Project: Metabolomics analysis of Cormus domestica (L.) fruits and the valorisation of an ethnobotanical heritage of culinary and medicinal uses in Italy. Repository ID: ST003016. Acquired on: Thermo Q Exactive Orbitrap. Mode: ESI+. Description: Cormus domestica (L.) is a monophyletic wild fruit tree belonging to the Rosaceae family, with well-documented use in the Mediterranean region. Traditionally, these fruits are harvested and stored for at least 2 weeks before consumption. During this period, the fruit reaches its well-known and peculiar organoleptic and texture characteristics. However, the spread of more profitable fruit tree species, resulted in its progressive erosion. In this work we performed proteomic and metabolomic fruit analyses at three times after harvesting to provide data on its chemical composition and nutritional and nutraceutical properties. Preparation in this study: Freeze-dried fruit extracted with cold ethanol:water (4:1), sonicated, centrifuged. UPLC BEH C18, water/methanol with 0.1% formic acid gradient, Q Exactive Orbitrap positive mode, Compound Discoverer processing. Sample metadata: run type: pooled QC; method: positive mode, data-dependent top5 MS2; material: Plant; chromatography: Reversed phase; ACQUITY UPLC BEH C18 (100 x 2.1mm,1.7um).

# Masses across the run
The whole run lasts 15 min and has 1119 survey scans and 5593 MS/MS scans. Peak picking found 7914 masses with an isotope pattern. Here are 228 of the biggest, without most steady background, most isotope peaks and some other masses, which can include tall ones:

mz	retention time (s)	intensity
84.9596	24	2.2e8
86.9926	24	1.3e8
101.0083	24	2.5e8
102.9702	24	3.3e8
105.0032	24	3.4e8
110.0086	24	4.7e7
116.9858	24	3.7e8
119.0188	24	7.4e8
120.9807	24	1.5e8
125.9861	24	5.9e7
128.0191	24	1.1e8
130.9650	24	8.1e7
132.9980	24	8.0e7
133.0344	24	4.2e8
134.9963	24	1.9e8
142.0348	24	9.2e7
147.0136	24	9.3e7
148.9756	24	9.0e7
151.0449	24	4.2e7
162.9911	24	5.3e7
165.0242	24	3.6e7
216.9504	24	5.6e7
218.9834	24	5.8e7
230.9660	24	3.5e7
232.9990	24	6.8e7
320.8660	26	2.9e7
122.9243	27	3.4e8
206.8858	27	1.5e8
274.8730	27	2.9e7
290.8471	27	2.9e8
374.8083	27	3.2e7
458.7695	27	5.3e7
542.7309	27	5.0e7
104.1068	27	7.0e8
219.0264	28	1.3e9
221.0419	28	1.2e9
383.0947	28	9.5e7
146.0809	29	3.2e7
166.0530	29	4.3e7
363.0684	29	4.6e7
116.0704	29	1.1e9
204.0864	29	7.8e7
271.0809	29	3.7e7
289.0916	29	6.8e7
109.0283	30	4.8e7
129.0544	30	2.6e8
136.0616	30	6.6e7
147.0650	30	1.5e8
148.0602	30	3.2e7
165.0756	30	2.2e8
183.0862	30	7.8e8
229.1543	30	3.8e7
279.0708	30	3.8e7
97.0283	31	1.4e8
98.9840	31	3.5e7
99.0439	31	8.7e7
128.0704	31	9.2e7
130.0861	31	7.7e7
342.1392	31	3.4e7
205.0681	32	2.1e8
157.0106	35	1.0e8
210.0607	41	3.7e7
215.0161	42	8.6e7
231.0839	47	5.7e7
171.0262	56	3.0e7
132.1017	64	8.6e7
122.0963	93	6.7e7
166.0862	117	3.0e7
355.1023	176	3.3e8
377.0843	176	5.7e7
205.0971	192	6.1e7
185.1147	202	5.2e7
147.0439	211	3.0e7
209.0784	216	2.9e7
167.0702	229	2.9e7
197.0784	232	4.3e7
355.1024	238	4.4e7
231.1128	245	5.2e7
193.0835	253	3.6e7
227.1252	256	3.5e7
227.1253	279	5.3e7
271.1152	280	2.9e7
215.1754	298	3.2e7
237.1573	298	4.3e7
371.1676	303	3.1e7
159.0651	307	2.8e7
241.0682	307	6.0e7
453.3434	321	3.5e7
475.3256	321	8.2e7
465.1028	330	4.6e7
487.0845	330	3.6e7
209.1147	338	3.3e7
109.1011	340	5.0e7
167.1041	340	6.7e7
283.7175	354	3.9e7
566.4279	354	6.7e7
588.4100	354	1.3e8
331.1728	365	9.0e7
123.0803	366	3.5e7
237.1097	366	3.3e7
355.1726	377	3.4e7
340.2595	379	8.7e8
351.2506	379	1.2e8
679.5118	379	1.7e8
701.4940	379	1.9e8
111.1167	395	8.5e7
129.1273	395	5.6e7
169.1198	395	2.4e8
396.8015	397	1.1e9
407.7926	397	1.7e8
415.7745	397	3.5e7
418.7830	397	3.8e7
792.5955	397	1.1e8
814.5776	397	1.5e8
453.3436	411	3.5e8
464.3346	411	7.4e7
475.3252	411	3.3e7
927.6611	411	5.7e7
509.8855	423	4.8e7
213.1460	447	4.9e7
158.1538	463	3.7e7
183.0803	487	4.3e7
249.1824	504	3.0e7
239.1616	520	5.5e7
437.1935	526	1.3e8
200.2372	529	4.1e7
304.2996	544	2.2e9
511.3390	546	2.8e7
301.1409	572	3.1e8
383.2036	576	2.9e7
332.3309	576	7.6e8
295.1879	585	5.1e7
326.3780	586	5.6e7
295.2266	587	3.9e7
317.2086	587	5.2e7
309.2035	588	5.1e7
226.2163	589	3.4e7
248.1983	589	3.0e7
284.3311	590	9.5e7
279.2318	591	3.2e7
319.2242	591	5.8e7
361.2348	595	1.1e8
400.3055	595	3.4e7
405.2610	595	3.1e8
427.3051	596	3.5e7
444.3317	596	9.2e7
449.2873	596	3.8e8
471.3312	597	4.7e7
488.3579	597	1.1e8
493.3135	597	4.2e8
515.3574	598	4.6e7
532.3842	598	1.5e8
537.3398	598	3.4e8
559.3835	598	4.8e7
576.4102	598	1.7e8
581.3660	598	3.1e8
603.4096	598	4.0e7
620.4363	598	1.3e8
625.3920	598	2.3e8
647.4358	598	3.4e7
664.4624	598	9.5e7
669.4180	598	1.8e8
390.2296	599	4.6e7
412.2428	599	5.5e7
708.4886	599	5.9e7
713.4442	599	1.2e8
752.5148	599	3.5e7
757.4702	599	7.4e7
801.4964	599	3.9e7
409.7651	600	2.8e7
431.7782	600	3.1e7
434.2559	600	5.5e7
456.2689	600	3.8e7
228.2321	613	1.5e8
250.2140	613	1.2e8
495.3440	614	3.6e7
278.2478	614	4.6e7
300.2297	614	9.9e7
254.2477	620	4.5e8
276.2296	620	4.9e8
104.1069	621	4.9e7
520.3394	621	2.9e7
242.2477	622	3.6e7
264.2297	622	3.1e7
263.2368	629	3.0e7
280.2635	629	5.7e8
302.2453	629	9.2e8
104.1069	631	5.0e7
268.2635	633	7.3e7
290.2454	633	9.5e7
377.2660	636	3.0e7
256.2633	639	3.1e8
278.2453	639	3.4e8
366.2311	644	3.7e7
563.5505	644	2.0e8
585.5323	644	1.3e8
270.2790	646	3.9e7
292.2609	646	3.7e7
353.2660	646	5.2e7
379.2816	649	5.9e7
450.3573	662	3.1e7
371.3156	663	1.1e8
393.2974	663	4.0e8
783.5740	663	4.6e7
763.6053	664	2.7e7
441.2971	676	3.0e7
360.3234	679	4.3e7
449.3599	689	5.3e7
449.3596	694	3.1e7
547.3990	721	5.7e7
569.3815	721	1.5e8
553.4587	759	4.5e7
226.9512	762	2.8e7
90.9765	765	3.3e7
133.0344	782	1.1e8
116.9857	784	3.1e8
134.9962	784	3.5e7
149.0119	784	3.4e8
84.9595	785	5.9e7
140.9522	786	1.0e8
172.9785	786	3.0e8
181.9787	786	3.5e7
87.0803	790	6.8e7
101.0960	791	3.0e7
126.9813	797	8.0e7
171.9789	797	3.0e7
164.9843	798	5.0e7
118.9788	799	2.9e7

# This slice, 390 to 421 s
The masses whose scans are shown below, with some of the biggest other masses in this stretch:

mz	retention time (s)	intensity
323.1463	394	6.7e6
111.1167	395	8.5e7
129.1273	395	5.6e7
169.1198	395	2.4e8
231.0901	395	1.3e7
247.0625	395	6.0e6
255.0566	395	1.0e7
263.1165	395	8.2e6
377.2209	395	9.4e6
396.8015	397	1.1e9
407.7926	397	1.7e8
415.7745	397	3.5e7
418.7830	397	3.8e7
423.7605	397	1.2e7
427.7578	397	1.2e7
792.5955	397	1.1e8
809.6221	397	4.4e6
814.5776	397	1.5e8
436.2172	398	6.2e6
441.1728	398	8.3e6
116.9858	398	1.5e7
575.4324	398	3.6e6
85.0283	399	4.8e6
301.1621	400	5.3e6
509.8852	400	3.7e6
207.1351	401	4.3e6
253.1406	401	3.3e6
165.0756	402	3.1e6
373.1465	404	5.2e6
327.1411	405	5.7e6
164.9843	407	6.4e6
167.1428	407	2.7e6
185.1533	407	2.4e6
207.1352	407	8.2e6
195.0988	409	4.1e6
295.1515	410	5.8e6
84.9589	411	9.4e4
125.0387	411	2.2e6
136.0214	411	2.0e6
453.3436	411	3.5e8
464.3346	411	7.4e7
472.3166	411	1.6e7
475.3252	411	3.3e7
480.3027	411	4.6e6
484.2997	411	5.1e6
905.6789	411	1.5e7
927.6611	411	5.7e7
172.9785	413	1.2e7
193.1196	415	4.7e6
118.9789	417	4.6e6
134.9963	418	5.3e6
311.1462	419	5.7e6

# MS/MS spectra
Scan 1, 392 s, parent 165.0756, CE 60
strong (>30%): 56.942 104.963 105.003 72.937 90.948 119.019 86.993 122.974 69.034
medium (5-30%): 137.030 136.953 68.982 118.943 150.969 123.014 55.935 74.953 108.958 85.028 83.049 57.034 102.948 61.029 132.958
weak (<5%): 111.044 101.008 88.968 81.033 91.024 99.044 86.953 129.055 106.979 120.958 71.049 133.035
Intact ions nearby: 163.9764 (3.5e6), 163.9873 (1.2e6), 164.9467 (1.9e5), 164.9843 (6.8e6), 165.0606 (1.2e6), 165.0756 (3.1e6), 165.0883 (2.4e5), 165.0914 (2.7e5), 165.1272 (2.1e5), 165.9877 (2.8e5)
Likely formula C6H12O5 ([M+H]+, ion C6H13O5+). Some main peaks are unassigned, so the spectrum may be mixed. The spectrum may be mixed.

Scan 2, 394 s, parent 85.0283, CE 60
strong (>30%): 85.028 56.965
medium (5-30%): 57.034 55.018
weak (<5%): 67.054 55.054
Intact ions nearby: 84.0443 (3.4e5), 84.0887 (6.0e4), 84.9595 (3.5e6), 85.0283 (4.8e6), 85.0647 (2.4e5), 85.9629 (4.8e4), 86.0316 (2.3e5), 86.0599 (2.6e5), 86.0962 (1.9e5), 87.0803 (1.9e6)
Composition C4H5O2+; not identified further.
Peak assignments:
85.028 C4H5O2+ precursor
57.034 C3H5O+
55.018 C3H3O+

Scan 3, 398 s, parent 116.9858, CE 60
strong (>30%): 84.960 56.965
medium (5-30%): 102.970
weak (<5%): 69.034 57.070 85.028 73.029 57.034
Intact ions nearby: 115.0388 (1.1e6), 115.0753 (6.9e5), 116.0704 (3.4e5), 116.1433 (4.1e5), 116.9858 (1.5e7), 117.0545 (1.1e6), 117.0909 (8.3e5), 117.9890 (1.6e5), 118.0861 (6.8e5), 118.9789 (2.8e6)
Likely inorganic or metal-containing ion.

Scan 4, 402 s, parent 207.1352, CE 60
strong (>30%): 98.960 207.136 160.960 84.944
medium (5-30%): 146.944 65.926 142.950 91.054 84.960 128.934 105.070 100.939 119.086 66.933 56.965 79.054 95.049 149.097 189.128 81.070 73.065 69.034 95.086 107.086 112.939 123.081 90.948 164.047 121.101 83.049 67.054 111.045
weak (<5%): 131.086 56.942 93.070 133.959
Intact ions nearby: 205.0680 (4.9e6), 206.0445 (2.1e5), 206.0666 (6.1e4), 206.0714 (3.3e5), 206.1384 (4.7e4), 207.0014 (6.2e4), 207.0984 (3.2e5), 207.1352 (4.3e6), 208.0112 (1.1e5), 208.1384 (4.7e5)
Ion formula probably C11H20NaO2+. Some main peaks are unassigned, so the spectrum may be mixed.

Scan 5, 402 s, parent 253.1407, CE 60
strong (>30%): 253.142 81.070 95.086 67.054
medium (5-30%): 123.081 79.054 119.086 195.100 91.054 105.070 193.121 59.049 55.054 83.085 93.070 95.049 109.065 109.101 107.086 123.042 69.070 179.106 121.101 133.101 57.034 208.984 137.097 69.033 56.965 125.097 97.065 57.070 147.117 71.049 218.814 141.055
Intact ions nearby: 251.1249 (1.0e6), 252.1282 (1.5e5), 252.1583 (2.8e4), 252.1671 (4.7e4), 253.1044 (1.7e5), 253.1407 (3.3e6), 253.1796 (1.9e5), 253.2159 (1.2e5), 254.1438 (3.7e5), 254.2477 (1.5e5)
Likely formula C12H22O4 ([M+Na]+, ion C12H22NaO4+). A better scan would help confirm this.
Peak assignments:
253.142 C12H22NaO4+ precursor
193.121 C12H17O2+
179.106 C11H15O2+
147.117 C11H15+
141.055 C7H9O3+
137.097 C9H13O+
133.101 C10H13+
125.097 C8H13O+
123.081 C8H11O+
123.042 C5H8NaO2+
121.101 C9H13+
119.086 C9H11+
109.101 C8H13+
109.065 C7H9O+
107.086 C8H11+
105.070 C8H9+
97.065 C6H9O+
95.086 C7H11+
95.049 C6H7O+
93.070 C7H9+
91.054 C7H7+
83.085 C6H11+
81.070 C6H9+
79.054 C6H7+
71.049 C4H7O+
69.070 C5H9+
69.033 C4H5O+
67.054 C5H7+
59.049 C3H7O+
57.070 C4H9+
57.034 C3H5O+
55.054 C4H7+

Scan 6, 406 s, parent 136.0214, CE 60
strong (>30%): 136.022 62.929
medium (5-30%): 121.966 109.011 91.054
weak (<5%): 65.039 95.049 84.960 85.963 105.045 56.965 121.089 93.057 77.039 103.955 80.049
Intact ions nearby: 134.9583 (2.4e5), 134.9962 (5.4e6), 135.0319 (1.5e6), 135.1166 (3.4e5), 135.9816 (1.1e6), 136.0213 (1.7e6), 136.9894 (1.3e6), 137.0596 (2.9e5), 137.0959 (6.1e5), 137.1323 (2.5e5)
Ion formula probably C7H6NS+. The spectrum may be mixed.

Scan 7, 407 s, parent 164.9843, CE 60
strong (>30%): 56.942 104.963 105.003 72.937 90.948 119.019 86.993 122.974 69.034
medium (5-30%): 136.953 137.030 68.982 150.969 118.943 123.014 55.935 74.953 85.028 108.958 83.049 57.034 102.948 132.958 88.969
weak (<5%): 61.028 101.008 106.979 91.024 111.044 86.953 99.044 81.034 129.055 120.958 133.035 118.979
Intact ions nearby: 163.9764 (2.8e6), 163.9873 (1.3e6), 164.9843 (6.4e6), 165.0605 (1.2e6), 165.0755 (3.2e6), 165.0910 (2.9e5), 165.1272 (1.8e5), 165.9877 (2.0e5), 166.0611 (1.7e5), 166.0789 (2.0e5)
Likely inorganic or metal-containing ion.

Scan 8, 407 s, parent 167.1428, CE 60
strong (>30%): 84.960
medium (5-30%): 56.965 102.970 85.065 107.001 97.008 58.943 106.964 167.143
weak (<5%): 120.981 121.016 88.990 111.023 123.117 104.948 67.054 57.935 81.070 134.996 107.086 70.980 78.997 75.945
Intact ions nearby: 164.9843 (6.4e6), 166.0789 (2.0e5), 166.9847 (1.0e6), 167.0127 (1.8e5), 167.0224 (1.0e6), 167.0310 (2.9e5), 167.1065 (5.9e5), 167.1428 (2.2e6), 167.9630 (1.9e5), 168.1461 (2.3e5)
Composition C11H19O+; not identified further. Another ion of the same compound would help confirm this. Some main peaks are unassigned, so the spectrum may be mixed. The spectrum may be mixed.

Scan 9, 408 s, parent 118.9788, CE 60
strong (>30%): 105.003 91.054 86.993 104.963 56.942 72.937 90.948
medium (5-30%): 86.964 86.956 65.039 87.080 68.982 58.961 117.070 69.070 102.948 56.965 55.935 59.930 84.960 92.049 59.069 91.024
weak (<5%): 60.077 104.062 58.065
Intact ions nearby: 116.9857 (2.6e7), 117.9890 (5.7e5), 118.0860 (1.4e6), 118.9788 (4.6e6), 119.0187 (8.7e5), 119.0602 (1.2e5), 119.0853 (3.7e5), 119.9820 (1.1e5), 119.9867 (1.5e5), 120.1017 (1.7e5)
Precursor loses C2H4 to 90.948, C2H6O to 72.937. No formula scored well. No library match.

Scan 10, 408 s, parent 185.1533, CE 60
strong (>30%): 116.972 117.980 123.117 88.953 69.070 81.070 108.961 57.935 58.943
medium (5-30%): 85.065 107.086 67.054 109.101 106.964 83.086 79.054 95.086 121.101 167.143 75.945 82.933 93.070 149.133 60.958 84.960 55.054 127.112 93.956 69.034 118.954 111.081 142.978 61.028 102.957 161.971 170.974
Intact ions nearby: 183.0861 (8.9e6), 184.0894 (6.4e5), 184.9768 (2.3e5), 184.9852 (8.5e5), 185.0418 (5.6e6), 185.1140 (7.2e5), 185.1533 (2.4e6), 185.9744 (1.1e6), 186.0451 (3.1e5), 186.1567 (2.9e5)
Likely formula C11H20O2 ([M+H]+, ion C11H21O2+). The spectrum may be mixed.

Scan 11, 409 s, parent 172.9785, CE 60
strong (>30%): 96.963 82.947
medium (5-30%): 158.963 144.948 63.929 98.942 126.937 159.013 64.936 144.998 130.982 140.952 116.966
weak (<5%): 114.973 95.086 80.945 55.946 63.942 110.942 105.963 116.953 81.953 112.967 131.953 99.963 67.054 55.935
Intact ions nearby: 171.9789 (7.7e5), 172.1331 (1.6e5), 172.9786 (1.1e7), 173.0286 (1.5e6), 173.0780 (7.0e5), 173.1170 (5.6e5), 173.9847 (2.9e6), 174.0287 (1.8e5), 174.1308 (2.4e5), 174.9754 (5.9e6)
Likely inorganic or metal-containing ion.

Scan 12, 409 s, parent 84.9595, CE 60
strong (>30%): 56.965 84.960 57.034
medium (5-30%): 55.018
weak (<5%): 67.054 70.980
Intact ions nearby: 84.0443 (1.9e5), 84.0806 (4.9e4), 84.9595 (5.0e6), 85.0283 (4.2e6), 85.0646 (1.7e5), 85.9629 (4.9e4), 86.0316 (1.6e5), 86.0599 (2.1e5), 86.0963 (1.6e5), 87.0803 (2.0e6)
Likely inorganic or metal-containing ion.

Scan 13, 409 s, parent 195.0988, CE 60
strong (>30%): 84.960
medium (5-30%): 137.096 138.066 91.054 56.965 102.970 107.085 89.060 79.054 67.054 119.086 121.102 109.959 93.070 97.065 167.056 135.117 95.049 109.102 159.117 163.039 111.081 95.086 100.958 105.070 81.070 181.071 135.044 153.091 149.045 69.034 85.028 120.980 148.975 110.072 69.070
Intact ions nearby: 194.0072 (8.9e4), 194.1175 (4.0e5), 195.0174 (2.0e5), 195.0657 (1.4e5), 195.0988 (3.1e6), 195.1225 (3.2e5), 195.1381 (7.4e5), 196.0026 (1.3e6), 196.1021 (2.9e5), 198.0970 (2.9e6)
By mass alone: 153.091 C9H13O2+, 149.045 C5H9O5+, 138.066 C6H8N3O+, 111.081 C7H11O+, 110.072 C5H8N3+, 109.102 C8H13+, 97.065 C6H9O+, 95.086 C7H11+, 89.060 C4H9O2+, 85.028 C4H5O2+, 81.070 C6H9+, 69.070 C5H9+, 69.034 C4H5O+, 67.054 C5H7+. No formula scored well. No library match.

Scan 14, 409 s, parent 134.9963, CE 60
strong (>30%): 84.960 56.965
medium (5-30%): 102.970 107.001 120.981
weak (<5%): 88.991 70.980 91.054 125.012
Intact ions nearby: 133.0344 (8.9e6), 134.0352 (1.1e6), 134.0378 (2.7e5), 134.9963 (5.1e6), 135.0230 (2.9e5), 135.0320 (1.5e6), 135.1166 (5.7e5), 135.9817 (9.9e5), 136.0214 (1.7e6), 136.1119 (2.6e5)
Probably not a sample metabolite as such: calcium adduct ion, CaC2H7O4+.

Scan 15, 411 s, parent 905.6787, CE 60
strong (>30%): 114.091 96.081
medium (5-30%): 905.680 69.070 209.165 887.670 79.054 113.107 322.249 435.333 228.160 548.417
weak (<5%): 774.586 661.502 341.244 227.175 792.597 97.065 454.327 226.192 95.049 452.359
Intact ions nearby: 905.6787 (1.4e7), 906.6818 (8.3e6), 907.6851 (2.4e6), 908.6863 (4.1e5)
Precursor loses H2O to 887.670. By mass alone: 114.091 C6H12NO+, 113.107 C6H13N2+, 96.081 C6H10N+, 79.054 C6H7+, 69.070 C5H9+. No formula scored well. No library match.

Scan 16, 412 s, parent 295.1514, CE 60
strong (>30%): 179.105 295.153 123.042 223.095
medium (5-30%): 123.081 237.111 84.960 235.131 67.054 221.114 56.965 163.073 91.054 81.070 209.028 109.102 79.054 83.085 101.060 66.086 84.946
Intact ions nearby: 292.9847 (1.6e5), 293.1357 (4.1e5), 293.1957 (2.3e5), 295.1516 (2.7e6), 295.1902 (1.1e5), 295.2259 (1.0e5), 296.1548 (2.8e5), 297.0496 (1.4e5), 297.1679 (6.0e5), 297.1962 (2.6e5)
Ion formula probably C14H24NaO5+. Another ion of the same compound would help confirm this.
Peak assignments:
295.153 C14H24NaO5+ precursor
237.111 C11H18NaO4+
235.131 C12H20NaO3+
223.095 C10H16NaO4+
179.105 C9H16NaO2+
163.073 C8H12NaO2+
123.081 C8H11O+
123.042 C5H8NaO2+
109.102 C8H13+
101.060 C5H9O2+
91.054 C7H7+
83.085 C6H11+
81.070 C6H9+
79.054 C6H7+
67.054 C5H7+

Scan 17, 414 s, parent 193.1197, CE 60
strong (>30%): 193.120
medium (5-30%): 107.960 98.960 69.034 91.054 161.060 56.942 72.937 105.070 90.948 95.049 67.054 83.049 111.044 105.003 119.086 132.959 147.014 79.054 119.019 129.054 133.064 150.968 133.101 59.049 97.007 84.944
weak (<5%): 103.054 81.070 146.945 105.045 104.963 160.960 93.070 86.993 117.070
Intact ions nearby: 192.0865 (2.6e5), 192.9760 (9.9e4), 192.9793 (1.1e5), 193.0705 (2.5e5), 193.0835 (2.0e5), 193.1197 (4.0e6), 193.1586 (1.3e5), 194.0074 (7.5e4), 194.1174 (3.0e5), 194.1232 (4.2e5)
Ion formula probably C10H18NaO2+.

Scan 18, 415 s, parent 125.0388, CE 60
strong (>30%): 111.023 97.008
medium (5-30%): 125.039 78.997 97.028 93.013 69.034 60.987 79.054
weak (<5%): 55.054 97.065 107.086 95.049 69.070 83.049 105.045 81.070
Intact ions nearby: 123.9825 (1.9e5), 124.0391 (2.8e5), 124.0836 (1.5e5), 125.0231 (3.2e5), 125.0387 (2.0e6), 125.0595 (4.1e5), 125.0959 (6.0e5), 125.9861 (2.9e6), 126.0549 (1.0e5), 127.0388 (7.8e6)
Probably not a sample metabolite as such: aluminium adduct ion, AlC2H10O4+.

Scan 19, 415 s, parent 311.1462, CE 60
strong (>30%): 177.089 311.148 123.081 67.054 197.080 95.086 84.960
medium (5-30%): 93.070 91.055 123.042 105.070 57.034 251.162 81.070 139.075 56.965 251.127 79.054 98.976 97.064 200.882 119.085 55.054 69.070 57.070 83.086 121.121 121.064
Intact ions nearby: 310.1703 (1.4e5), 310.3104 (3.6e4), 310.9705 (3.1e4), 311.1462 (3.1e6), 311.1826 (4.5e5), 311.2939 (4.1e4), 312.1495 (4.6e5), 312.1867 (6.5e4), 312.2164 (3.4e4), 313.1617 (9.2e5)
Ion formula probably C14H24NaO6+.
Peak assignments:
311.148 C14H24NaO6+ precursor
197.080 C8H14NaO4+
177.089 C9H14NaO2+
139.075 C8H11O2+
123.081 C8H11O+
123.042 C5H8NaO2+
121.064 C8H9O+
119.085 C9H11+
105.070 C8H9+
97.064 C6H9O+
95.086 C7H11+
93.070 C7H9+
91.055 C7H7+
83.086 C6H11+
81.070 C6H9+
79.054 C6H7+
69.070 C5H9+
67.054 C5H7+
57.070 C4H9+
57.034 C3H5O+
55.054 C4H7+

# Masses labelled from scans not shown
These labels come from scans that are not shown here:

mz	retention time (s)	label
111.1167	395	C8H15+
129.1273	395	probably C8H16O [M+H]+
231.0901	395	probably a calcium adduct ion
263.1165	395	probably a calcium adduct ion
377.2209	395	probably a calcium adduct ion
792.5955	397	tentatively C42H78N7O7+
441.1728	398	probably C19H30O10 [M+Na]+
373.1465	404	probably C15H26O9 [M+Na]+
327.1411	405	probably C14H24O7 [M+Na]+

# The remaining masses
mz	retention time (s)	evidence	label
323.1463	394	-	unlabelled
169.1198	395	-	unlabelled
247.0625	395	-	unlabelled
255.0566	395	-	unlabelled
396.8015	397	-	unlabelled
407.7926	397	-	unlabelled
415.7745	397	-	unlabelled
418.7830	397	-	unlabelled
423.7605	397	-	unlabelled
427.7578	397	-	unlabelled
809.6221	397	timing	probably [M+NH4]+ of the molecule that gives 792.5955 (tentatively C42H77N7O7)
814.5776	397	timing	probably [M+Na]+ of the molecule that gives 792.5955 (tentatively C42H77N7O7)
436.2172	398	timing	probably [M+NH4]+ of the molecule that gives 441.1728 (C19H30O10)
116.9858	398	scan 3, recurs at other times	probably an inorganic or metal-containing ion (perhaps background, or a peak's tail)
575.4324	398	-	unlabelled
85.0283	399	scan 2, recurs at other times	C4H5O2+ (perhaps background, or a peak's tail)
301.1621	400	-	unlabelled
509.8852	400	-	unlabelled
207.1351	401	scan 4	tentatively C11H20NaO2+ (the spectrum may be mixed)
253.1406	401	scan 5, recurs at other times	probably C12H22O4 [M+Na]+ (perhaps background, or a peak's tail)
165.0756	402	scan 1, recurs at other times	probably C6H12O5 [M+H]+ (the spectrum may be mixed) (perhaps background, or a peak's tail)
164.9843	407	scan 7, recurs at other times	probably an inorganic or metal-containing ion (perhaps background, or a peak's tail)
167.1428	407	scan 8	probably C11H19O+ (the spectrum may be mixed)
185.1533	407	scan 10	probably C11H20O2 [M+H]+ (the spectrum may be mixed)
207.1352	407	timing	probably [M+Na]+ of the molecule that gives 185.1533 (C11H20O2)
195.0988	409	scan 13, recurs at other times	unlabelled (perhaps background, or a peak's tail)
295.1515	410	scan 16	tentatively C14H24NaO5+
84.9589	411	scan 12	probably an inorganic or metal-containing ion
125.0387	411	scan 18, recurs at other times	probably an aluminium adduct ion (perhaps background, or a peak's tail)
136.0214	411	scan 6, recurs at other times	tentatively C7H6NS+ (the spectrum may be mixed) (perhaps background, or a peak's tail)
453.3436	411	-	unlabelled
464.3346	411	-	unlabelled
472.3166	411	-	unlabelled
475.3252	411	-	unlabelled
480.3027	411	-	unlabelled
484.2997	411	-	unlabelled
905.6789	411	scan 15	unlabelled
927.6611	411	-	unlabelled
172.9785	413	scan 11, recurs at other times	probably an inorganic or metal-containing ion (perhaps background, or a peak's tail)
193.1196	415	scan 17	tentatively C10H18NaO2+
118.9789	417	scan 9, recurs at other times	unlabelled (perhaps background, or a peak's tail)
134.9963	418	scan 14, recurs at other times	probably a calcium adduct ion (perhaps background, or a peak's tail)
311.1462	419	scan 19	tentatively C14H24NaO6+

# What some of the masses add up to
- At 397 s, 3 masses probably come from one molecule, C42H77N7O7: 792.5955 [M+H]+, 814.5776 [M+Na]+ and 809.6221 [M+NH4]+.
- At 398 s, 2 masses probably come from one molecule, C19H30O10: 441.1728 [M+Na]+ and 436.2172 [M+NH4]+.
- At 407 s, 2 masses probably come from one molecule, C11H20O2: 185.1533 [M+H]+ and 207.1352 [M+Na]+.